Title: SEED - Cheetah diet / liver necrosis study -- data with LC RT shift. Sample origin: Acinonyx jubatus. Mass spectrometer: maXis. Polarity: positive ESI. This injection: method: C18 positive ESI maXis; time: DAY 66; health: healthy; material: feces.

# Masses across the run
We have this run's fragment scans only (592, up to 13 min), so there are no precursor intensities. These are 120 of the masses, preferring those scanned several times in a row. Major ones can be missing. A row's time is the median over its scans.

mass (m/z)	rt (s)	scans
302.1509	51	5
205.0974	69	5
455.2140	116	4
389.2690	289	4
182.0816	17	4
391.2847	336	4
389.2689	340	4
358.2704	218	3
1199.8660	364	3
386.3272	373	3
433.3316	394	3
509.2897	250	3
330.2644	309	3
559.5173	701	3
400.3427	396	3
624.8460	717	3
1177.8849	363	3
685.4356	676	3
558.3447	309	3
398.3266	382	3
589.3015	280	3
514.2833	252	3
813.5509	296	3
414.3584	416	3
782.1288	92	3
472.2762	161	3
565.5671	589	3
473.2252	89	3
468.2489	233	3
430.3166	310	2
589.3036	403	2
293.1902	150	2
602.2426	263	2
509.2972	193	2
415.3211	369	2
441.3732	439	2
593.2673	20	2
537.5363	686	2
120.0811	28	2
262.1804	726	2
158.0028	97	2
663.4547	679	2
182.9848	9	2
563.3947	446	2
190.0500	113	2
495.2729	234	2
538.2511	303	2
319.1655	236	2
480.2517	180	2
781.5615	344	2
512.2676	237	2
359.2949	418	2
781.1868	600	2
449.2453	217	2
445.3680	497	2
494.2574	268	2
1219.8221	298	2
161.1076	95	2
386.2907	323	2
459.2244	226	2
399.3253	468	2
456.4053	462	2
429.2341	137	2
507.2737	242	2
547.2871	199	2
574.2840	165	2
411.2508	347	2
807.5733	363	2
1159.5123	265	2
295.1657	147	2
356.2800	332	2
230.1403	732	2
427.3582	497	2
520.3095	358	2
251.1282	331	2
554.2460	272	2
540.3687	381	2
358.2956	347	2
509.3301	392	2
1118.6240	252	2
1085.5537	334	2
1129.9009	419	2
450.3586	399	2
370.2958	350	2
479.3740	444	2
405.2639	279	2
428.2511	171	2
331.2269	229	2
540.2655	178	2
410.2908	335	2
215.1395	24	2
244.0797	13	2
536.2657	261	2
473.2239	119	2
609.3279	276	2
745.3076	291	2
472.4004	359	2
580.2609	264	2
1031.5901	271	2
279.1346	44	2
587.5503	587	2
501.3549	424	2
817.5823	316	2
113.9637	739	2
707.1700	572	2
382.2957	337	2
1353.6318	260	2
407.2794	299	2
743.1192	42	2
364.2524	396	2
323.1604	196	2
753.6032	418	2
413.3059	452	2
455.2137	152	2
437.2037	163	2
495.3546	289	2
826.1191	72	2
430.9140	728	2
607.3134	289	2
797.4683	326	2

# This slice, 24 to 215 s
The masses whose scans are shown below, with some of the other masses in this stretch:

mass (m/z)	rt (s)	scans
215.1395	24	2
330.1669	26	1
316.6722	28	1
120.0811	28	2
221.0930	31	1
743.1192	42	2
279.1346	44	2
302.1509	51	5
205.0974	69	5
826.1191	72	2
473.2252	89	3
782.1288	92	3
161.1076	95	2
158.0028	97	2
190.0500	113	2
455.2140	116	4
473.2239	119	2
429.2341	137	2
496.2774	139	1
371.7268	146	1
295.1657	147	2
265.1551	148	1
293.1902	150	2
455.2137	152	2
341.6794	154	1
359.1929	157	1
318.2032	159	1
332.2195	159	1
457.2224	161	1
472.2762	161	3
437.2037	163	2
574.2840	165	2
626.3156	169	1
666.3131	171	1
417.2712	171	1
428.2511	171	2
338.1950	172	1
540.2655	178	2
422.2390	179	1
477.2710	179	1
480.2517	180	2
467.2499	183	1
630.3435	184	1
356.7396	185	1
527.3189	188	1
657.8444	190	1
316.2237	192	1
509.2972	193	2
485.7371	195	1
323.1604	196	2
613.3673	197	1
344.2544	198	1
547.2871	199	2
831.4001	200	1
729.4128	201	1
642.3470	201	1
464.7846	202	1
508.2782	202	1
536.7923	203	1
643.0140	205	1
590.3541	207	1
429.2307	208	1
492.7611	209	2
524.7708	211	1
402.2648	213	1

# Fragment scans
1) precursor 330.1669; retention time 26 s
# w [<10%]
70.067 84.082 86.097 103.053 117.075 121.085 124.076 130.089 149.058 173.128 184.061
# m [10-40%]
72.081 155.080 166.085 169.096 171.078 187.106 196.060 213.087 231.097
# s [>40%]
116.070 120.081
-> Fragments with one fitting formula: 124.076 C7H10NO+, 120.081 C8H10N+, 116.070 C5H10NO2+, 86.097 C5H12N+, 72.081 C4H10N+. No formula scored well. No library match.

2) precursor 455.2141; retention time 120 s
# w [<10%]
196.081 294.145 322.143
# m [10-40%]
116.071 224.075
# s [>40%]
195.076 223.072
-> Fragments with one fitting formula: 116.071 C5H10NO2+. Tentative formulas, best first: C20H31N4O8+, score 0.16. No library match.

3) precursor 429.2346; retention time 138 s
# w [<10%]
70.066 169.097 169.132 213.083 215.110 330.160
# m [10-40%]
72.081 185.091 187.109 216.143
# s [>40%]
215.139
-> C19H33N4O7+; most likely C19H32N4O7 as [M+H]+. No structure assigned. Confidence 0.93. Likely class: Polypeptides. This scan alone may not settle the call.
Chance of each structure for C19H32N4O7 [M+H]+: 15% CC(C)C(N)C(=O)NC(CC(=O)O)C(=O)N1CCCC1C(=O)NC(C(=O)O)C(C)C (in silico); 85% not listed
Assigned peaks: 72.081 = C4H10N+; 169.097 = C8H13N2O2+; 213.083 = C4H13N4O6+; 215.139 = C10H19N2O3+

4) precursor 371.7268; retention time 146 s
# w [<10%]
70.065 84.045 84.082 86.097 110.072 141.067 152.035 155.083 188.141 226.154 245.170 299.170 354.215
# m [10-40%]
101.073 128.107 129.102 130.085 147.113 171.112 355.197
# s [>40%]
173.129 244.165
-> Fragments with one fitting formula: 147.113 C6H15N2O2+, 128.107 C7H14NO+, 86.097 C5H12N+. No formula scored well. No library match.

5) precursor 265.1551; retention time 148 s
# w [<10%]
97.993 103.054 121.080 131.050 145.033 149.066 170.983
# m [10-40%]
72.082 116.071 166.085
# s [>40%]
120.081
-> C14H21N2O3+; most likely C14H20N2O3 as [M+H]+. No structure assigned. Confidence 0.98.
Chance of each structure for C14H20N2O3 [M+H]+: 10% Valylphenylalanine, CC(C)C(N)C(=O)NC(Cc1ccccc1)C(=O)O; 90% not listed
Assigned peaks: 72.082 = C4H10N+; 103.054 = C8H7+; 116.071 = C5H10NO2+; 120.081 = C8H10N+; 131.050 = C9H7O+

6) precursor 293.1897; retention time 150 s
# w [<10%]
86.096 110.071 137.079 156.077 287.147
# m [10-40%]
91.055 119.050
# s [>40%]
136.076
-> Fragments with one fitting formula: 86.096 C5H12N+. No formula scored well. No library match.

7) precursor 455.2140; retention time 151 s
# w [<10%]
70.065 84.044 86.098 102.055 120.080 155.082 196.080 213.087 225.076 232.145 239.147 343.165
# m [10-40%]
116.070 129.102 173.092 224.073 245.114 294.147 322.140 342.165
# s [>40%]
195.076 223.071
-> Fragments with one fitting formula: 173.092 C7H13N2O3+, 155.082 C7H11N2O2+, 129.102 C6H13N2O+, 116.070 C5H10NO2+, 102.055 C4H8NO2+, 70.065 C4H8N+. No formula scored well. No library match.

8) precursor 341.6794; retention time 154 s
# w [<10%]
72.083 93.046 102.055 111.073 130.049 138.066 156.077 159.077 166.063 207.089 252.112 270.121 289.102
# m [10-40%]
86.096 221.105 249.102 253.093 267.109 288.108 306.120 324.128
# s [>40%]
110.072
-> Fragments with one fitting formula: 138.066 C6H8N3O+, 102.055 C4H8NO2+, 86.096 C5H12N+. No formula scored well. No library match.

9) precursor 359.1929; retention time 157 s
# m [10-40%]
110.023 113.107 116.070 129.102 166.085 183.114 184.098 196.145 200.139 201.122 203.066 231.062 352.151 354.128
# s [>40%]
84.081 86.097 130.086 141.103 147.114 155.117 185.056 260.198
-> C15H27N4O6+; most likely C15H26N4O6 as [M+H]+. No structure assigned. This scan alone may not settle the call. Confidence 0.87.
Assigned peaks: 84.081 = C5H10N+; 86.097 = C5H12N+; 113.107 = C6H13N2+; 129.102 = C6H13N2O+; 130.086 = C6H12NO2+; 141.103 = C7H13N2O+; 147.114 = C6H15N2O2+; 155.117 = C8H15N2O+; 183.114 = C9H15N2O2+; 184.098 = C9H14NO3+; 185.056 = C7H9N2O4+; 196.145 = C10H18N3O+; 200.139 = C9H18N3O2+; 203.066 = C7H11N2O5+; 231.062 = C8H11N2O6+; 260.198 = C12H26N3O3+ loss of C3HNO3

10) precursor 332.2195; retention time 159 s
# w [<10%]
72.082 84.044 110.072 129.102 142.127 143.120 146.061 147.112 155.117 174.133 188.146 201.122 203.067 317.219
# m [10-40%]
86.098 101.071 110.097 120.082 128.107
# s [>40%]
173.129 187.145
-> C15H30N3O5+; most likely C15H29N3O5 as [M+H]+. No structure assigned. Confidence 0.97.
Chance of each structure for C15H29N3O5 [M+H]+: 19% Thr-Val-Ile, CCC(C)C(NC(=O)C(NC(=O)C(N)C(C)O)C(C)C)C(=O)O; 17% Thr-Val-Leu, CC(C)CC(NC(=O)C(NC(=O)C(N)C(C)O)C(C)C)C(=O)O; 64% not listed
Assigned peaks: 72.082 = C4H10N+; 84.044 = C4H6NO+; 86.098 = C5H12N+; 101.071 = C4H9N2O+; 110.072 = C5H8N3+; 110.097 = C7H12N+; 120.082 = C8H10N+; 128.107 = C7H14NO+; 129.102 = C6H13N2O+; 146.061 = C9H8NO+; 147.112 = C6H15N2O2+; 173.129 = C8H17N2O2+; 187.145 = C9H19N2O2+; 203.067 = C7H11N2O5+

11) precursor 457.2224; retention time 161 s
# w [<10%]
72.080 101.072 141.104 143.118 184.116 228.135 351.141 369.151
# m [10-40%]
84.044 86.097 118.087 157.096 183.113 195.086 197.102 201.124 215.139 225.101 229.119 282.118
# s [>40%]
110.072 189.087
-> Fragments with one fitting formula: 143.118 C7H15N2O+, 118.087 C5H12NO2+, 101.072 C4H9N2O+, 86.097 C5H12N+, 84.044 C4H6NO+, 72.080 C4H10N+. No formula scored well. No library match.

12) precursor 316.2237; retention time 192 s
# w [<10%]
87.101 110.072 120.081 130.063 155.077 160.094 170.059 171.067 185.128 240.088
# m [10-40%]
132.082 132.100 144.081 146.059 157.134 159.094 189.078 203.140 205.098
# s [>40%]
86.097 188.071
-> Ion formula probably C15H30N3O4+. This scan alone may not settle the call.

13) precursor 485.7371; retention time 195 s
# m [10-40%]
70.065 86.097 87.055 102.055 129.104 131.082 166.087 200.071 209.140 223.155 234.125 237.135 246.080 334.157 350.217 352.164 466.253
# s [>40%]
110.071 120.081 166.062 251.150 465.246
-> Fragments with one fitting formula: 131.082 C5H11N2O2+, 120.081 C8H10N+, 110.071 C5H8N3+, 102.055 C4H8NO2+, 87.055 C3H7N2O+, 86.097 C5H12N+, 70.065 C4H8N+. No formula scored well. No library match.

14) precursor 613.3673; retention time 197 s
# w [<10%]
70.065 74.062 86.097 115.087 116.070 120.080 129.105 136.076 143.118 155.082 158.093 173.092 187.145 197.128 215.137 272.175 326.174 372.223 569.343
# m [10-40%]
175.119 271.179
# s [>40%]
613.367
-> C27H49N8O8+; most likely C27H48N8O8 as [M+H]+. No structure assigned. Confidence 0.89. Likely class: Polypeptides.
Assigned peaks: 70.065 = C4H8N+; 86.097 = C5H12N+; 115.087 = C5H11N2O+; 116.070 = C5H10NO2+; 136.076 = C8H10NO+; 143.118 = C7H15N2O+; 155.082 = C7H11N2O2+; 158.093 = C6H12N3O2+; 173.092 = C7H13N2O3+; 175.119 = C6H15N4O2+; 187.145 = C9H19N2O2+; 569.343 = C25H45N8O7+ loss of C2H4O; 613.367 = precursor

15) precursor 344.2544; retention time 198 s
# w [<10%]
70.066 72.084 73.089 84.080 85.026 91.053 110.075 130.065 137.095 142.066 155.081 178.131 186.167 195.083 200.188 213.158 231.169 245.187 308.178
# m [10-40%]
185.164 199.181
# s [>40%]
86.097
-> [M+H]+ of C17H33N3O4; a weak lead is Leu-Ile-Val, CCC(C)C(NC(=O)C(N)CC(C)C)C(=O)NC(C(=O)O)C(C)C or something close to it. Confidence 0.51.
Assigned peaks: 70.066 = C4H8N+; 86.097 = C5H12N+; 130.065 = C9H8N+; 142.066 = C10H8N+; 155.081 = C7H11N2O2+; 185.164 = C10H21N2O+; 199.181 = C11H23N2O+; 245.187 = C12H25N2O3+ loss of C5H9NO

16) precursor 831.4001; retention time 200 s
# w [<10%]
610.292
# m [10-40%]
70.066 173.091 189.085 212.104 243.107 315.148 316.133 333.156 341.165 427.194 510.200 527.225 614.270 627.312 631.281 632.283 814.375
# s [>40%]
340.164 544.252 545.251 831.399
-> Precursor loses NH3 to 814.375. No formula scored well. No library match.

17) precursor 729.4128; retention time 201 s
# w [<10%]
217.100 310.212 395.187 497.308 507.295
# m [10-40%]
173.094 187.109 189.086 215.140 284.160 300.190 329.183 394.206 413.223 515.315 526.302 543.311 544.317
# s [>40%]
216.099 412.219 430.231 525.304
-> Ion formula probably C32H57N8O11+. Confidence 0.69.
Assigned peaks: 215.140 = C10H19N2O3+; 216.099 = C8H14N3O4+; 284.160 = C13H22N3O4+; 300.190 = C12H24N6O3+•; 310.212 = C16H28N3O3+; 515.315 = C18H43N8O9+; 526.302 = C27H44NO9+; 543.311 = C19H43N8O10+

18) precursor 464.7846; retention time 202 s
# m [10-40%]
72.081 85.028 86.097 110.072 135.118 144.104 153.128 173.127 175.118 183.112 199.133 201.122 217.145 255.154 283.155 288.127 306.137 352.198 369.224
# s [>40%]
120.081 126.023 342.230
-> Fragments with one fitting formula: 153.128 C10H17O+, 135.118 C10H15+, 120.081 C8H10N+, 86.097 C5H12N+, 85.028 C4H5O2+, 72.081 C4H10N+. No formula scored well. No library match.

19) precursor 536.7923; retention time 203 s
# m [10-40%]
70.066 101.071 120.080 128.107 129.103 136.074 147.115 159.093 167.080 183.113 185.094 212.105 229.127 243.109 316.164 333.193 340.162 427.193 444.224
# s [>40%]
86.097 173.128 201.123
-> Fragments with one fitting formula: 129.103 C6H13N2O+, 128.107 C7H14NO+, 120.080 C8H10N+, 101.071 C4H9N2O+, 86.097 C5H12N+. No formula scored well. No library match.

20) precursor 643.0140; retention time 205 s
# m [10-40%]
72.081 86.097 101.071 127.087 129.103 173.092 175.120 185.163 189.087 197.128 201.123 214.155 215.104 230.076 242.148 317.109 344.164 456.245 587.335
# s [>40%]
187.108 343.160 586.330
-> Fragments with one fitting formula: 129.103 C6H13N2O+, 127.087 C6H11N2O+, 101.071 C4H9N2O+, 86.097 C5H12N+, 72.081 C4H10N+. No formula scored well. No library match.

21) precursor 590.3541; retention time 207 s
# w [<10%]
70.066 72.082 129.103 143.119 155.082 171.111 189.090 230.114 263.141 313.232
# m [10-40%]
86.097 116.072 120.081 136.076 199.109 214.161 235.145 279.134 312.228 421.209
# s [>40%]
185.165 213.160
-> [M+H]+ of C30H47N5O7; a weak lead is CC(C)CC(N)C(=O)NC(C(=O)NC(C(=O)NC(Cc1ccc(O)cc1)C(=O)N1CCCC1C(=O)O)C(C)C)C(C)C or something close to it. Confidence 0.52.
Assigned peaks: 70.066 = C4H8N+; 72.082 = C4H10N+; 86.097 = C5H12N+; 120.081 = C8H10N+; 129.103 = C6H13N2O+; 136.076 = C8H10NO+; 143.119 = C7H15N2O+; 155.082 = C7H11N2O2+; 185.165 = C10H21N2O+; 213.160 = C11H21N2O2+; 230.114 = C9H16N3O4+; 235.145 = C13H19N2O2+; 279.134 = C14H19N2O4+; 312.228 = C16H30N3O3+; 421.209 = C20H29N4O6+

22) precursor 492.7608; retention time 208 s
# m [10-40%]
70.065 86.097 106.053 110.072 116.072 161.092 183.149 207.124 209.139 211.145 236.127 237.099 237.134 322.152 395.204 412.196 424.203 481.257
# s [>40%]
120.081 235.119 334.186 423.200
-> Fragments with one fitting formula: 161.092 C6H13N2O3+, 120.081 C8H10N+, 110.072 C5H8N3+, 70.065 C4H8N+. No formula scored well. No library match.

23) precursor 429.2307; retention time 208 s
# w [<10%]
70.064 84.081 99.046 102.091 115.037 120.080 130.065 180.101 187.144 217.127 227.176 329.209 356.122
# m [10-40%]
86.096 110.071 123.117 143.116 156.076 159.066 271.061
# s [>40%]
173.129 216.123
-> Fragments with one fitting formula: 159.066 C7H11O4+, 156.076 C6H10N3O2+, 130.065 C9H8N+, 123.117 C9H15+, 110.071 C5H8N3+, 86.096 C5H12N+. No formula scored well. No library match.

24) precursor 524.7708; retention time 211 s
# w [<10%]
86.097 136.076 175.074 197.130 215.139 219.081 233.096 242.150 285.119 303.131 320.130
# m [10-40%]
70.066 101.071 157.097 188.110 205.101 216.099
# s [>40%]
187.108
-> Fragments with one fitting formula: 101.071 C4H9N2O+, 86.097 C5H12N+, 70.066 C4H8N+. No formula scored well. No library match.

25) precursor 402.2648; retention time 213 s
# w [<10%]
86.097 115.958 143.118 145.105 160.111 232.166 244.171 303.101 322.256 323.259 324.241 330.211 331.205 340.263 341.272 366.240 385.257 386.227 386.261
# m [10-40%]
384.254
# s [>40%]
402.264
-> Ion formula probably C24H36NO4+. This scan alone may not settle the call. Confidence 0.80.
Chance of each structure for C24H35NO4 [M+H]+: 9% Aspochalasin M, CC1=CC2C=C(C)C(C)C3C(CC(C)C)NC(=O)C23C(=O)CCC(O)C(=O)CC1; 6% Aspochalasin P, CC1=CC2C=C(C)C(C)C3C(CC(C)C)NC(=O)C23C(=O)CCC(=O)C(O)CC1; 6% Aspochalasin D, CC1=CC2C=C(C)C(C)C3C(CC(C)C)N=C(O)C23C(=O)C=CC(O)C(O)CC1; 79% not listed
Assigned peaks: 86.097 = C5H12N+; 331.205 = C24H27O+; 340.263 = C23H34NO+ loss of CH2O3; 384.254 = C24H34NO3+ loss of H2O; 402.264 = precursor

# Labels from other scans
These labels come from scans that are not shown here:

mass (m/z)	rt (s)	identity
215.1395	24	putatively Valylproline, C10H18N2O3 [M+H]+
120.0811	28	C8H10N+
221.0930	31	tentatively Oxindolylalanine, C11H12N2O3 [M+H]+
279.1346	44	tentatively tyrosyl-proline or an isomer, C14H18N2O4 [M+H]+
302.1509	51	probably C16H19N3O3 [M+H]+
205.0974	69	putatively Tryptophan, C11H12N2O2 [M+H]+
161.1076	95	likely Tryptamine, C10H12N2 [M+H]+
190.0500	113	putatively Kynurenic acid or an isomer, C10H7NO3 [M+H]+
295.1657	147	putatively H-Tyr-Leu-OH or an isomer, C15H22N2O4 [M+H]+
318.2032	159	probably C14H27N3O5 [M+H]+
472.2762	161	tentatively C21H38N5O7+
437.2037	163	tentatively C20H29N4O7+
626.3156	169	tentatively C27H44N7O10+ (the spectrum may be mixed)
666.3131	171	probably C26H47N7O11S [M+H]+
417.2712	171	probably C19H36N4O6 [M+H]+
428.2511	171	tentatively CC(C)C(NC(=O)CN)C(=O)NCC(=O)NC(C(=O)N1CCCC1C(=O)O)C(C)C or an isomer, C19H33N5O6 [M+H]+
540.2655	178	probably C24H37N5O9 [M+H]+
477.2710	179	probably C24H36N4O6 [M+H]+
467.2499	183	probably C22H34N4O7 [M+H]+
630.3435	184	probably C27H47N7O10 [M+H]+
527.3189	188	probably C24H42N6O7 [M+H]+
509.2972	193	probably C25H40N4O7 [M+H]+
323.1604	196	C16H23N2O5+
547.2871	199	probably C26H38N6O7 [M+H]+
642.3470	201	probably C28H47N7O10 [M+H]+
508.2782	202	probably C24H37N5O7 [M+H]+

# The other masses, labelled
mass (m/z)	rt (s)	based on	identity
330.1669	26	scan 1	unlabelled
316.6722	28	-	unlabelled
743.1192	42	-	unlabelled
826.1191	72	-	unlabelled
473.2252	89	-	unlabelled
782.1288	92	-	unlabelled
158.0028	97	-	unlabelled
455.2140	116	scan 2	unlabelled
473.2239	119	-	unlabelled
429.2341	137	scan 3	probably C19H32N4O7 [M+H]+
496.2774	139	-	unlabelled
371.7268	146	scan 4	unlabelled
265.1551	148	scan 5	probably C14H20N2O3 [M+H]+
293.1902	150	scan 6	unlabelled
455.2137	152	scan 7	unlabelled
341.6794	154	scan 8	unlabelled
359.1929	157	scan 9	probably C15H26N4O6 [M+H]+
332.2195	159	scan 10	probably C15H29N3O5 [M+H]+
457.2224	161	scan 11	unlabelled
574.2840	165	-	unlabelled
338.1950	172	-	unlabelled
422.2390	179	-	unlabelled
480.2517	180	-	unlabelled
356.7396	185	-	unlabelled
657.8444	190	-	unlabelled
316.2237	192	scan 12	tentatively C15H30N3O4+
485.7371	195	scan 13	unlabelled
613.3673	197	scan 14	probably C27H48N8O8 [M+H]+
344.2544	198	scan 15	tentatively Leu-Ile-Val or an isomer, C17H33N3O4 [M+H]+
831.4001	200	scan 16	unlabelled
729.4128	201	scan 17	tentatively C32H57N8O11+
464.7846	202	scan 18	unlabelled
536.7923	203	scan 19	unlabelled
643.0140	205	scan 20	unlabelled
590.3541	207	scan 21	tentatively CC(C)CC(N)C(=O)NC(C(=O)NC(C(=O)NC(Cc1ccc(O)cc1)C(=O)N1CCCC1C(=O)O)C(C)C)C(C)C or an isomer, C30H47N5O7 [M+H]+
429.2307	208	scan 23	unlabelled
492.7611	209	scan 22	unlabelled
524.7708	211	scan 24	unlabelled
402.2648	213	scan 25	tentatively C24H36NO4+